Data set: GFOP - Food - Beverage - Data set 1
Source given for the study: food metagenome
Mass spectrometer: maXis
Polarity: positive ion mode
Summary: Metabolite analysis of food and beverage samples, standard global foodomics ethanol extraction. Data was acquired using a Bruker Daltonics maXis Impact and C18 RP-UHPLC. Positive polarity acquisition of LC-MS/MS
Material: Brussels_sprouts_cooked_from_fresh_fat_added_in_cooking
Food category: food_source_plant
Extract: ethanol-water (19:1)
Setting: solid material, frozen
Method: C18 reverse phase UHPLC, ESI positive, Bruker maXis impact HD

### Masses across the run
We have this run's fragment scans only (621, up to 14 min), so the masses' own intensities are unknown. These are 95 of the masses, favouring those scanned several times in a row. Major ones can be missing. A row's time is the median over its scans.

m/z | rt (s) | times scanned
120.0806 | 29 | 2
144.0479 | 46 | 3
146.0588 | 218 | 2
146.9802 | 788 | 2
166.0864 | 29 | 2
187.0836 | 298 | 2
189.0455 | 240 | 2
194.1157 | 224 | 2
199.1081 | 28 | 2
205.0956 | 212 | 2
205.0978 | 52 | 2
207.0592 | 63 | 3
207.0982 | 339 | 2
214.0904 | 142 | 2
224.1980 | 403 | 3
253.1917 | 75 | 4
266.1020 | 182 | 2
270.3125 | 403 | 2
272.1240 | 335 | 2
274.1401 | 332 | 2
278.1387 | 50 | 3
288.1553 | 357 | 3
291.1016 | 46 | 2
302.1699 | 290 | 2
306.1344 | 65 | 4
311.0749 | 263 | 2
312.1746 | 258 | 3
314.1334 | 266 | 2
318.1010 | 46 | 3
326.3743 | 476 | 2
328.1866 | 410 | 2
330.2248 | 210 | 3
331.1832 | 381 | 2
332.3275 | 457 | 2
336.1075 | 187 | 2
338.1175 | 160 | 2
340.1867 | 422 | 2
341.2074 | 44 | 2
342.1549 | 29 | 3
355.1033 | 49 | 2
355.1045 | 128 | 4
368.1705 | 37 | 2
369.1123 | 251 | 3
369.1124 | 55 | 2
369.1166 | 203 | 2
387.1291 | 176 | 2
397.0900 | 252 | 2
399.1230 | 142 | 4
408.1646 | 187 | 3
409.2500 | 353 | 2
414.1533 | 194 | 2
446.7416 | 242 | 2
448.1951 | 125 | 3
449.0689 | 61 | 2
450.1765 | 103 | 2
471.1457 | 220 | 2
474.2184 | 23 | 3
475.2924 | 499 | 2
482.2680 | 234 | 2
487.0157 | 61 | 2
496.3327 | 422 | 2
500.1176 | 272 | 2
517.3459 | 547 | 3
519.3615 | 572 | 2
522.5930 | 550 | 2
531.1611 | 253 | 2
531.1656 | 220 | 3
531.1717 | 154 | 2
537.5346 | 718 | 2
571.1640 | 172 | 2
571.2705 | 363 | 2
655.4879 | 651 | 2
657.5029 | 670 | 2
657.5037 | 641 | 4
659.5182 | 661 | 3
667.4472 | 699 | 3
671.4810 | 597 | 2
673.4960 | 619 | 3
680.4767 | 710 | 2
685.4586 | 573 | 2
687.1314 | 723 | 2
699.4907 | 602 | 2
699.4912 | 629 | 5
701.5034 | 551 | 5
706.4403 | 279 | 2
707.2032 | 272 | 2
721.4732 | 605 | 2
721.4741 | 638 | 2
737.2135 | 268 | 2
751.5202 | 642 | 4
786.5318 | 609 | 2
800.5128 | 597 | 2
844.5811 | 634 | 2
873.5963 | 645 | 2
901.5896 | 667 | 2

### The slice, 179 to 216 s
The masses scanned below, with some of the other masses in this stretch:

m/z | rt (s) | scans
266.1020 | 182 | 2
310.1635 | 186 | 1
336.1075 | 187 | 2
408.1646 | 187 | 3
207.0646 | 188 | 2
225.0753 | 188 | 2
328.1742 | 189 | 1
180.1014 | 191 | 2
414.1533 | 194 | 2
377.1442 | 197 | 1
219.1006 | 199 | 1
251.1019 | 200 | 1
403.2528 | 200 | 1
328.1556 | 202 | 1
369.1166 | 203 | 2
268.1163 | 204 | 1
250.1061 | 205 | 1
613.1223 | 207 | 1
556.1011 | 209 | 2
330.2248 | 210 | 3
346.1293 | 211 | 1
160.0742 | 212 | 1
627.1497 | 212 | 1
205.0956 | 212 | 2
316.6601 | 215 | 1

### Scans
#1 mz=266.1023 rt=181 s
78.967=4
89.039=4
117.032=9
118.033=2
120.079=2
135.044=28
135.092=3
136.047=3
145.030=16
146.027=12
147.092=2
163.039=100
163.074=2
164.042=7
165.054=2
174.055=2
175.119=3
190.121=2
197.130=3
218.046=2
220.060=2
The ion is C13H16NO5+. Estimated probability 0.97.
Peak assignments:
- 117.032: C8H5O+
- 135.044: C8H7O2+
- 163.039: C9H7O3+

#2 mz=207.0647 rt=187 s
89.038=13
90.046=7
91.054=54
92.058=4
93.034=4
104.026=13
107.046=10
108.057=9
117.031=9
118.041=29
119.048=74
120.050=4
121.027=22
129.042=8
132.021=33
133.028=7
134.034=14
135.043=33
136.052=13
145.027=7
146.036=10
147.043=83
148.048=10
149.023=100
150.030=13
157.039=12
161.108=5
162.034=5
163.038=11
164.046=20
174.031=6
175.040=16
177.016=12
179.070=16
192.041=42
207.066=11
Tentatively Sinapic acid, COc1cc(C=CC(=O)O)cc(OC)c1O (C11H12O5, [M+H-H2O]+). Estimated probability 0.56.
Ranked candidates for C11H12O5 [M+H-H2O]+:
- 56% Sinapic acid, COc1cc(C=CC(=O)O)cc(OC)c1O
- 44% something else
Peak assignments:
- 89.038: C7H5+
- 91.054: C7H7+
- 93.034: C6H5O+
- 119.048: C8H7O+ (loss of C3H4O3)
- 121.027: C7H5O2+ (loss of C4H6O2)
- 133.028: C8H5O2+ (loss of C3H6O2)
- 135.043: C8H7O2+ (loss of C3H4O2)
- 145.027: C9H5O2+ (loss of C2H6O2)
- 147.043: C9H7O2+ (loss of C2H4O2)
- 149.023: C8H5O3+ (loss of C3H6O)
- 163.038: C9H7O3+ (loss of C2H4O)
- 175.040: C10H7O3+ (loss of CH4O)
- 177.016: C9H5O4+ (loss of C2H6)
- 179.070: C10H11O3+ (loss of CO)
- 207.066: C11H11O4+ (precursor)

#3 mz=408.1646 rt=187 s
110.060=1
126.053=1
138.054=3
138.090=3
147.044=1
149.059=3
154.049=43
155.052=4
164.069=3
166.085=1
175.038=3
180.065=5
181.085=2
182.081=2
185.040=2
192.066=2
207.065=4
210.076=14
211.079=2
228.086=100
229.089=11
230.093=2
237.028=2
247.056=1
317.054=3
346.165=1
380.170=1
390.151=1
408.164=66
Best ion formula, uncertain: C20H26NO8+. Another ion of the same compound would help confirm this. Estimated probability 0.63.
Peak assignments:
- 154.049: C7H8NO3+
- 180.065: C9H10NO3+
- 210.076: C10H12NO4+
- 228.086: C10H14NO5+
- 408.164: C20H26NO8+ (precursor)

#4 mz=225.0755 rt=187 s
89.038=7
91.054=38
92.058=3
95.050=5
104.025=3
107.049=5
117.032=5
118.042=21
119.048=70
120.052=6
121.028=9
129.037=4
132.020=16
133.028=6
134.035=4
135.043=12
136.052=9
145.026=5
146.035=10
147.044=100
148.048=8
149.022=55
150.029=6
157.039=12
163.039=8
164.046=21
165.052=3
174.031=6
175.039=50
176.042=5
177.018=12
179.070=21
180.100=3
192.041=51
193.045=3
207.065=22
Comes out with scan 2, and together they fit one molecule, C11H12O5, as [M+H-H2O]+ there and [M+H]+ here. Tentatively Sinapic acid, COc1cc(C=CC(=O)O)cc(OC)c1O (C11H12O5, [M+H]+). Estimated probability 0.56. Likely class: Cinnamic acids and derivatives.
Ranked candidates for C11H12O5 [M+H]+:
- 56% Sinapic acid, COc1cc(C=CC(=O)O)cc(OC)c1O
- 8% 3-(3-hydroxy-4,5-dimethoxyphenyl)prop-2-enoic acid, COc1cc(C=CC(=O)O)cc(O)c1OC
- 36% something else
Peak assignments:
- 89.038: C7H5+
- 91.054: C7H7+
- 95.050: C6H7O+
- 107.049: C7H7O+
- 117.032: C8H5O+
- 119.048: C8H7O+
- 121.028: C7H5O2+
- 133.028: C8H5O2+ (loss of C3H8O3)
- 135.043: C8H7O2+ (loss of C3H6O3)
- 145.026: C9H5O2+
- 147.044: C9H7O2+ (loss of C2H6O3)
- 149.022: C8H5O3+ (loss of C3H8O2)
- 163.039: C9H7O3+ (loss of C2H6O2)
- 175.039: C10H7O3+
- 177.018: C9H5O4+
- 179.070: C10H11O3+ (loss of CH2O2)
- 207.065: C11H11O4+ (loss of H2O)

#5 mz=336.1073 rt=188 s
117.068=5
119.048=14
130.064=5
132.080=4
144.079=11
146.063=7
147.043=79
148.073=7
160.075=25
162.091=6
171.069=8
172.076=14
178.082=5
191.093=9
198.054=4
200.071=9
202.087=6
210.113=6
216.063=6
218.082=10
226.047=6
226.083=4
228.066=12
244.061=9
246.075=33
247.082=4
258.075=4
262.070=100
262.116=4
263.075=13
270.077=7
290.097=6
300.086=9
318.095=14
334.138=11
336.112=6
The ion is C16H18NO7+. Estimated probability 0.96.
Peak assignments:
- 119.048: C8H7O+
- 130.064: C9H8N+
- 132.080: C9H10N+
- 144.079: C10H10N+
- 147.043: C9H7O2+
- 160.075: C10H10NO+
- 162.091: C10H12NO+
- 172.076: C11H10NO+
- 198.054: C12H8NO2+
- 200.071: C12H10NO2+
- 202.087: C12H12NO2+
- 216.063: C12H10NO3+
- 218.082: C12H12NO3+
- 226.047: C13H8NO3+
- 228.066: C13H10NO3+
- 244.061: C13H10NO4+ (loss of C3H8O3)
- 246.075: C13H12NO4+ (loss of C3H6O3)
- 247.082: C10H15O7+ (loss of C6H3N)
- 258.075: C14H12NO4+ (loss of C2H6O3)
- 262.070: C13H12NO5+ (loss of C3H6O2)
- 270.077: C15H12NO4+
- 300.086: C16H14NO5+ (loss of 2 H2O)
- 318.095: C16H16NO6+ (loss of H2O)

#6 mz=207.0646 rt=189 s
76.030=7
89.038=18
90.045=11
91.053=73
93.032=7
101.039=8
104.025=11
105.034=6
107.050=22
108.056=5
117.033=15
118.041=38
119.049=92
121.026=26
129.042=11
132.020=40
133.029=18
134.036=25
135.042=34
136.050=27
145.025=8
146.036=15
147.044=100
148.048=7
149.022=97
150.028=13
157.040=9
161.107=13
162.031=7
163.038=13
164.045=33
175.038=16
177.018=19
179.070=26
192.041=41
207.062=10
Tentatively Sinapic acid, COc1cc(C=CC(=O)O)cc(OC)c1O (C11H12O5, [M+H-H2O]+). Estimated probability 0.55.
Ranked candidates for C11H12O5 [M+H-H2O]+:
- 55% Sinapic acid, COc1cc(C=CC(=O)O)cc(OC)c1O
- 45% something else
Peak assignments:
- 89.038: C7H5+
- 91.053: C7H7+
- 93.032: C6H5O+
- 101.039: C8H5+
- 105.034: C7H5O+
- 107.050: C7H7O+
- 117.033: C8H5O+ (loss of C3H6O3)
- 119.049: C8H7O+ (loss of C3H4O3)
- 121.026: C7H5O2+ (loss of C4H6O2)
- 133.029: C8H5O2+ (loss of C3H6O2)
- 135.042: C8H7O2+ (loss of C3H4O2)
- 147.044: C9H7O2+ (loss of C2H4O2)
- 149.022: C8H5O3+ (loss of C3H6O)
- 163.038: C9H7O3+ (loss of C2H4O)
- 175.038: C10H7O3+ (loss of CH4O)
- 177.018: C9H5O4+ (loss of C2H6)
- 179.070: C10H11O3+ (loss of CO)

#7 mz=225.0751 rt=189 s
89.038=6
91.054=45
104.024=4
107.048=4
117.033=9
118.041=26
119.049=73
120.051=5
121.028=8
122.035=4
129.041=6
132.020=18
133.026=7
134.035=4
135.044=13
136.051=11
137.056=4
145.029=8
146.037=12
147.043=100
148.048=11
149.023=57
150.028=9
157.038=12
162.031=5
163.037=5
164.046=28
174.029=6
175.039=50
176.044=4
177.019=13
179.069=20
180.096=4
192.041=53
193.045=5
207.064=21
Comes out with scan 2, and the two masses fit one molecule, C11H12O5, as [M+H-H2O]+ there and [M+H]+ here. Tentatively Sinapic acid, COc1cc(C=CC(=O)O)cc(OC)c1O (C11H12O5, [M+H]+). Estimated probability 0.56.
Ranked candidates for C11H12O5 [M+H]+:
- 56% Sinapic acid, COc1cc(C=CC(=O)O)cc(OC)c1O
- 8% 3-(3-hydroxy-4,5-dimethoxyphenyl)prop-2-enoic acid, COc1cc(C=CC(=O)O)cc(O)c1OC
- 36% something else
Peak assignments:
- 89.038: C7H5+
- 91.054: C7H7+
- 107.048: C7H7O+
- 117.033: C8H5O+
- 119.049: C8H7O+
- 121.028: C7H5O2+
- 135.044: C8H7O2+ (loss of C3H6O3)
- 145.029: C9H5O2+
- 147.043: C9H7O2+ (loss of C2H6O3)
- 149.023: C8H5O3+ (loss of C3H8O2)
- 163.037: C9H7O3+ (loss of C2H6O2)
- 175.039: C10H7O3+
- 177.019: C9H5O4+
- 179.069: C10H11O3+ (loss of CH2O2)
- 207.064: C11H11O4+ (loss of H2O)

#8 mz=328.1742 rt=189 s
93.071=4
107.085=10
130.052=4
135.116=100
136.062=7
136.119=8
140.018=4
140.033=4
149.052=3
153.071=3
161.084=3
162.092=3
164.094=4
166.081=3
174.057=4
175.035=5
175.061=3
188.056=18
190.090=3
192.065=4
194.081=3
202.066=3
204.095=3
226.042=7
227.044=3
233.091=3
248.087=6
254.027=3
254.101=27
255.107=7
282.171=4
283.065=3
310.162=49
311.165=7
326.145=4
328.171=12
Ion C16H26NO6+, likely [M+H]+ of C16H25NO6; structure open. Estimated probability 0.85.
Peak assignments:
- 93.071: C7H9+
- 107.085: C8H11+
- 135.116: C10H15+
- 136.062: C4H10NO4+
- 140.018: C2H6NO6+
- 188.056: C7H10NO5+
- 254.101: C12H16NO5+ (loss of C4H10O)
- 310.162: C16H24NO5+ (loss of H2O)

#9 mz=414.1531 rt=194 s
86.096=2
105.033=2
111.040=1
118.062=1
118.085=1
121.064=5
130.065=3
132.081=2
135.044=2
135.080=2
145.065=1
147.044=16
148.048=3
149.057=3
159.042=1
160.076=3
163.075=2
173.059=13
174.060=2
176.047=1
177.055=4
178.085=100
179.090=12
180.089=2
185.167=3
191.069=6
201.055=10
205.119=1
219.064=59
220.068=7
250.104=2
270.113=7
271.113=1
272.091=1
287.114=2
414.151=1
Best ion formula, uncertain: C22H24NO7+. Estimated probability 0.88.
Peak assignments:
- 121.064: C8H9O+
- 147.044: C9H7O2+
- 173.059: C11H9O2+
- 177.055: C10H9O3+
- 178.085: C10H12NO2+
- 191.069: C11H11O3+
- 201.055: C12H9O3+
- 219.064: C12H11O4+
- 270.113: C16H16NO3+
- 414.151: C22H24NO7+ (precursor)

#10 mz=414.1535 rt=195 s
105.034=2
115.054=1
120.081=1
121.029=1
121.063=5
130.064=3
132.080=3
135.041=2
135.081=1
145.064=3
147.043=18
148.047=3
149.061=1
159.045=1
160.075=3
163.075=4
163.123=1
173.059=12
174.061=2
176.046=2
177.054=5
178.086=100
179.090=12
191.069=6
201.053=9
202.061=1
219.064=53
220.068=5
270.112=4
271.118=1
Best ion formula, uncertain: C22H24NO7+. Estimated probability 0.88.
Peak assignments:
- 147.043: C9H7O2+
- 173.059: C11H9O2+
- 177.054: C10H9O3+
- 178.086: C10H12NO2+
- 191.069: C11H11O3+
- 201.053: C12H9O3+
- 219.064: C12H11O4+

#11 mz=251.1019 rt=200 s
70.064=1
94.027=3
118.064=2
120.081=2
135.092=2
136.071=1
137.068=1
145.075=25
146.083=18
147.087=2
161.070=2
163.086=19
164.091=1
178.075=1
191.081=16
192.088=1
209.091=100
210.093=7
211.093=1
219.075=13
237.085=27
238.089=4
Ion C12H15N2O4+, likely [M+H]+ of C12H14N2O4; structure open. Estimated probability 1.00.
Ranked candidates for C12H14N2O4 [M+H]+:
- 17% COC(=O)c1cc(N2CCCC2C(=O)O)ccn1
- 13% COC(=O)c1ccc(N2CCCC2C(=O)O)cn1 (in silico)
- 70% something else
Peak assignments:
- 145.075: C9H9N2+
- 163.086: C9H11N2O+ (loss of C3H4O3)
- 191.081: C10H11N2O2+ (loss of C2H4O2)
- 209.091: C10H13N2O3+ (loss of C2H2O)
- 219.075: C11H11N2O3+ (loss of CH4O)
- 237.085: C11H13N2O4+ (loss of CH2)

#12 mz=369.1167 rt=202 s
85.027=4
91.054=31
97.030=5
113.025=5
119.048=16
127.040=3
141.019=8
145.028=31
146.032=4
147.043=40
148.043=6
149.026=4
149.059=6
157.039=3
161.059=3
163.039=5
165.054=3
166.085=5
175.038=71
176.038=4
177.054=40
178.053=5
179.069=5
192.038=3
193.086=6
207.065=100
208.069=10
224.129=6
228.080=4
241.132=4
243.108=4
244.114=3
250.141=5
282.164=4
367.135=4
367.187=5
Ion C17H21O9+, likely [M+H-H2O]+ of C17H22O10; structure open. Estimated probability 0.72.
Ranked candidates for C17H22O10 [M+H-H2O]+:
- 6% COc1cc(C=CC(=O)OCC(O)C(O)C(O)C(O)C=O)cc(OC)c1O
- 4% Sinapoylhexoside, COc1cc(C=CC(=O)OC2OC(CO)C(O)C(O)C2O)cc(OC)c1O
- 90% something else
Peak assignments:
- 85.027: C4H5O2+
- 91.054: C7H7+
- 119.048: C8H7O+
- 141.019: C6H5O4+
- 145.028: C9H5O2+
- 147.043: C9H7O2+
- 149.059: C9H9O2+
- 163.039: C9H7O3+
- 175.038: C10H7O3+
- 177.054: C10H9O3+
- 179.069: C10H11O3+
- 193.086: C11H13O3+
- 207.065: C11H11O4+

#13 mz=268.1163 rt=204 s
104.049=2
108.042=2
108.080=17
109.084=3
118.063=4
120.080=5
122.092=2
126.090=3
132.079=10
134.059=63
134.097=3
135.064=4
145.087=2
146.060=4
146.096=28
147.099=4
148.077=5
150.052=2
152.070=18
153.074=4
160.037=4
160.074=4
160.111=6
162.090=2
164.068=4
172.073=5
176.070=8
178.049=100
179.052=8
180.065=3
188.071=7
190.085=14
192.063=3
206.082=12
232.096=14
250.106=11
Best ion formula, uncertain: C13H18NO5+. Estimated probability 0.70.
Ranked candidates for C13H17NO5 [M+H]+:
- 7% CCOC(=O)C(Cc1cccnc1)C(=O)OCCO (in silico)
- 7% Dimethachlor Metabolite SYN 530561, COCCN(C(=O)CO)c1c(C)cccc1C(=O)O
- 86% something else
Peak assignments:
- 108.080: C7H10N+
- 118.063: C8H8N+
- 120.080: C8H10N+
- 132.079: C9H10N+
- 134.059: C8H8NO+
- 146.060: C9H8NO+
- 146.096: C10H12N+
- 148.077: C9H10NO+
- 152.070: C8H10NO2+
- 160.074: C10H10NO+
- 160.111: C11H14N+
- 176.070: C10H10NO2+ (loss of C3H8O3)
- 178.049: C9H8NO3+ (loss of C4H10O2)
- 188.071: C11H10NO2+
- 190.085: C11H12NO2+ (loss of C2H6O3)
- 206.082: C11H12NO3+ (loss of C2H6O2)
- 232.096: C13H14NO3+ (loss of 2 H2O)
- 250.106: C13H16NO4+ (loss of H2O)

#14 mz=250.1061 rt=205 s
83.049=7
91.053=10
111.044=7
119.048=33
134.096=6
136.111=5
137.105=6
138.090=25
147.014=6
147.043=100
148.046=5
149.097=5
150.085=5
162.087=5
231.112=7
Ion C13H16NO4+, likely [M+H]+ of C13H15NO4; structure open. Estimated probability 0.82.
Ranked candidates for C13H15NO4 [M+H]+:
- 14% 4-[[(E)-3-(4-hydroxyphenyl)prop-2-enoyl]amino]butanoic acid, O=C(O)CCCNC(=O)C=Cc1ccc(O)cc1 (in silico)
- 86% something else
Peak assignments:
- 83.049: C5H7O+
- 91.053: C7H7+
- 111.044: C6H7O2+
- 119.048: C8H7O+
- 134.096: C9H12N+
- 136.111: C9H14N+
- 138.090: C8H12NO+
- 147.043: C9H7O2+
- 149.097: C10H13O+

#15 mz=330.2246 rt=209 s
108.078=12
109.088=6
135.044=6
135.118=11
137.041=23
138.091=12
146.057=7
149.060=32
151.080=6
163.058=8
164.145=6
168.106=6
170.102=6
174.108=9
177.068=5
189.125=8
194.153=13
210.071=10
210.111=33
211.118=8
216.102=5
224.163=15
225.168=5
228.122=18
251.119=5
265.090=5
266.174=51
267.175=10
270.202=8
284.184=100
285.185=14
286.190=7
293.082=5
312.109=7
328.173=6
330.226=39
Best ion formula, uncertain: C17H32NO5+. Estimated probability 0.54.
Peak assignments:
- 135.044: C8H7O2+
- 138.091: C8H12NO+
- 149.060: C9H9O2+
- 163.058: C6H11O5+
- 164.145: C11H18N+
- 194.153: C12H20NO+
- 224.163: C13H22NO2+
- 228.122: C11H18NO4+
- 266.174: C15H24NO3+
- 270.202: C15H28NO3+ (loss of C2H4O2)
- 284.184: C15H26NO4+ (loss of C2H6O)
- 330.226: C17H32NO5+ (precursor)

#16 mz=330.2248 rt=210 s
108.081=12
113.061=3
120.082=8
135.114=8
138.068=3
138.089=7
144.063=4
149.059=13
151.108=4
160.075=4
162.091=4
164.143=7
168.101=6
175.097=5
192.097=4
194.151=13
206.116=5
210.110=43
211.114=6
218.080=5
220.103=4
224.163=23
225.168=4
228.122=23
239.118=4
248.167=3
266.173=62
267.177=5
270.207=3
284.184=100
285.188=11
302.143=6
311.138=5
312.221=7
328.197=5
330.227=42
Best ion formula, uncertain: C17H32NO5+. Estimated probability 0.54.
Peak assignments:
- 108.081: C7H10N+
- 120.082: C8H10N+
- 144.063: C6H10NO3+
- 149.059: C9H9O2+
- 160.075: C10H10NO+
- 162.091: C10H12NO+
- 164.143: C11H18N+
- 168.101: C9H14NO2+
- 175.097: C8H15O4+
- 194.151: C12H20NO+
- 224.163: C13H22NO2+
- 228.122: C11H18NO4+
- 266.173: C15H24NO3+
- 284.184: C15H26NO4+ (loss of C2H6O)
- 330.227: C17H32NO5+ (precursor)

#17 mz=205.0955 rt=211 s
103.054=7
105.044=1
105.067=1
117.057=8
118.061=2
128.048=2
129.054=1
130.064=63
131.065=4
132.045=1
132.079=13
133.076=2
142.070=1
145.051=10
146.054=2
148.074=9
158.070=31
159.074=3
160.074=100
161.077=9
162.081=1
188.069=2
Tentatively 2-(4-methoxy-1H-indol-3-yl)acetamide, COc1cccc2[nH]cc(CC(N)=O)c12 (C11H12N2O2, [M+H]+). Estimated probability 0.55.
Ranked candidates for C11H12N2O2 [M+H]+:
- 55% 2-(4-methoxy-1H-indol-3-yl)acetamide, COc1cccc2[nH]cc(CC(N)=O)c12
- 5% N-[(4-methoxy-1H-indol-3-yl)methyl]formamide, COc1cccc2[nH]cc(CNC=O)c12
- 40% something else
Peak assignments:
- 103.054: C8H7+
- 130.064: C9H8N+ (loss of C2H5NO2)
- 132.079: C9H10N+ (loss of C2H3NO2)
- 148.074: C9H10NO+ (loss of C2H3NO)
- 160.074: C10H10NO+ (loss of CH3NO)

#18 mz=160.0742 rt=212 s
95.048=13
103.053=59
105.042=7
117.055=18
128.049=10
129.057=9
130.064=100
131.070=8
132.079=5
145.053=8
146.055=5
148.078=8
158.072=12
The ion is C10H10NO+. May be an in-source fragment. Estimated probability 1.00.
Peak assignments:
- 95.048: C6H7O+ (loss of C4H3N)
- 103.053: C8H7+ (loss of C2H3NO)
- 128.049: C9H6N+ (loss of CH4O)
- 130.064: C9H8N+ (loss of CH2O)
- 132.079: C9H10N+ (loss of CO)

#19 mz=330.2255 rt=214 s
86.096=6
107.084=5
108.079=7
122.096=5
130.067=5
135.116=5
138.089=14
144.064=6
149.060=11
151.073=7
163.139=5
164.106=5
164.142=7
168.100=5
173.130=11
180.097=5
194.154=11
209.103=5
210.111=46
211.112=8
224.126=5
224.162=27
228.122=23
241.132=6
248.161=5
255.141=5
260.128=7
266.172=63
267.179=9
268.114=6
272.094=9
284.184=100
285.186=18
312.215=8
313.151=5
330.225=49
Best ion formula, uncertain: C17H32NO5+. Estimated probability 0.54.
Peak assignments:
- 86.096: C5H12N+
- 107.084: C8H11+
- 108.079: C7H10N+
- 122.096: C8H12N+
- 135.116: C10H15+
- 144.064: C6H10NO3+
- 149.060: C9H9O2+
- 151.073: C9H11O2+
- 164.106: C10H14NO+
- 164.142: C11H18N+
- 168.100: C9H14NO2+
- 194.154: C12H20NO+
- 224.162: C13H22NO2+
- 228.122: C11H18NO4+
- 266.172: C15H24NO3+
- 284.184: C15H26NO4+ (loss of C2H6O)
- 312.215: C17H30NO4+ (loss of H2O)
- 330.225: C17H32NO5+ (precursor)

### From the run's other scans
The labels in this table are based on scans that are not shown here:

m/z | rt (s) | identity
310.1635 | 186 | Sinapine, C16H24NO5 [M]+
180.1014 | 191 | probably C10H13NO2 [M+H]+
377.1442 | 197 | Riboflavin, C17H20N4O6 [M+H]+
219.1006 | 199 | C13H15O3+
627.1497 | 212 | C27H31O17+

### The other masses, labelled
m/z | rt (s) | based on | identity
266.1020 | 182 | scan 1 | C13H16NO5+
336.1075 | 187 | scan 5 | C16H18NO7+
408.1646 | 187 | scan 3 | tentatively C20H26NO8+
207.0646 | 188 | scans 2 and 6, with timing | probably [M+H-H2O]+ of the molecule that gives 225.0753 (tentatively Sinapic acid)
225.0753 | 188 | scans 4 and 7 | tentatively Sinapic acid, C11H12O5 [M+H]+
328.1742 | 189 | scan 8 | probably C16H25NO6 [M+H]+
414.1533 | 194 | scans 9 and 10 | tentatively C22H24NO7+
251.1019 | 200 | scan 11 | probably C12H14N2O4 [M+H]+
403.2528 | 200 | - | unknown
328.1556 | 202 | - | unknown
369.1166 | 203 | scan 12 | probably C17H22O10 [M+H-H2O]+
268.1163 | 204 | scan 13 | tentatively C13H18NO5+
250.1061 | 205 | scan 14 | probably C13H15NO4 [M+H]+
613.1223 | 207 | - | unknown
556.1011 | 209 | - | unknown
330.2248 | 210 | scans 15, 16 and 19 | tentatively C17H32NO5+
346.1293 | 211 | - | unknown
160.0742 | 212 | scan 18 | C10H10NO+
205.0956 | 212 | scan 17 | tentatively 2-(4-methoxy-1H-indol-3-yl)acetamide, C11H12N2O2 [M+H]+
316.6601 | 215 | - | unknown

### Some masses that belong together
- At 188 s, 2 masses probably come from one molecule, tentatively Sinapic acid (C11H12O5): 225.0753 [M+H]+ and 207.0646 [M+H-H2O]+.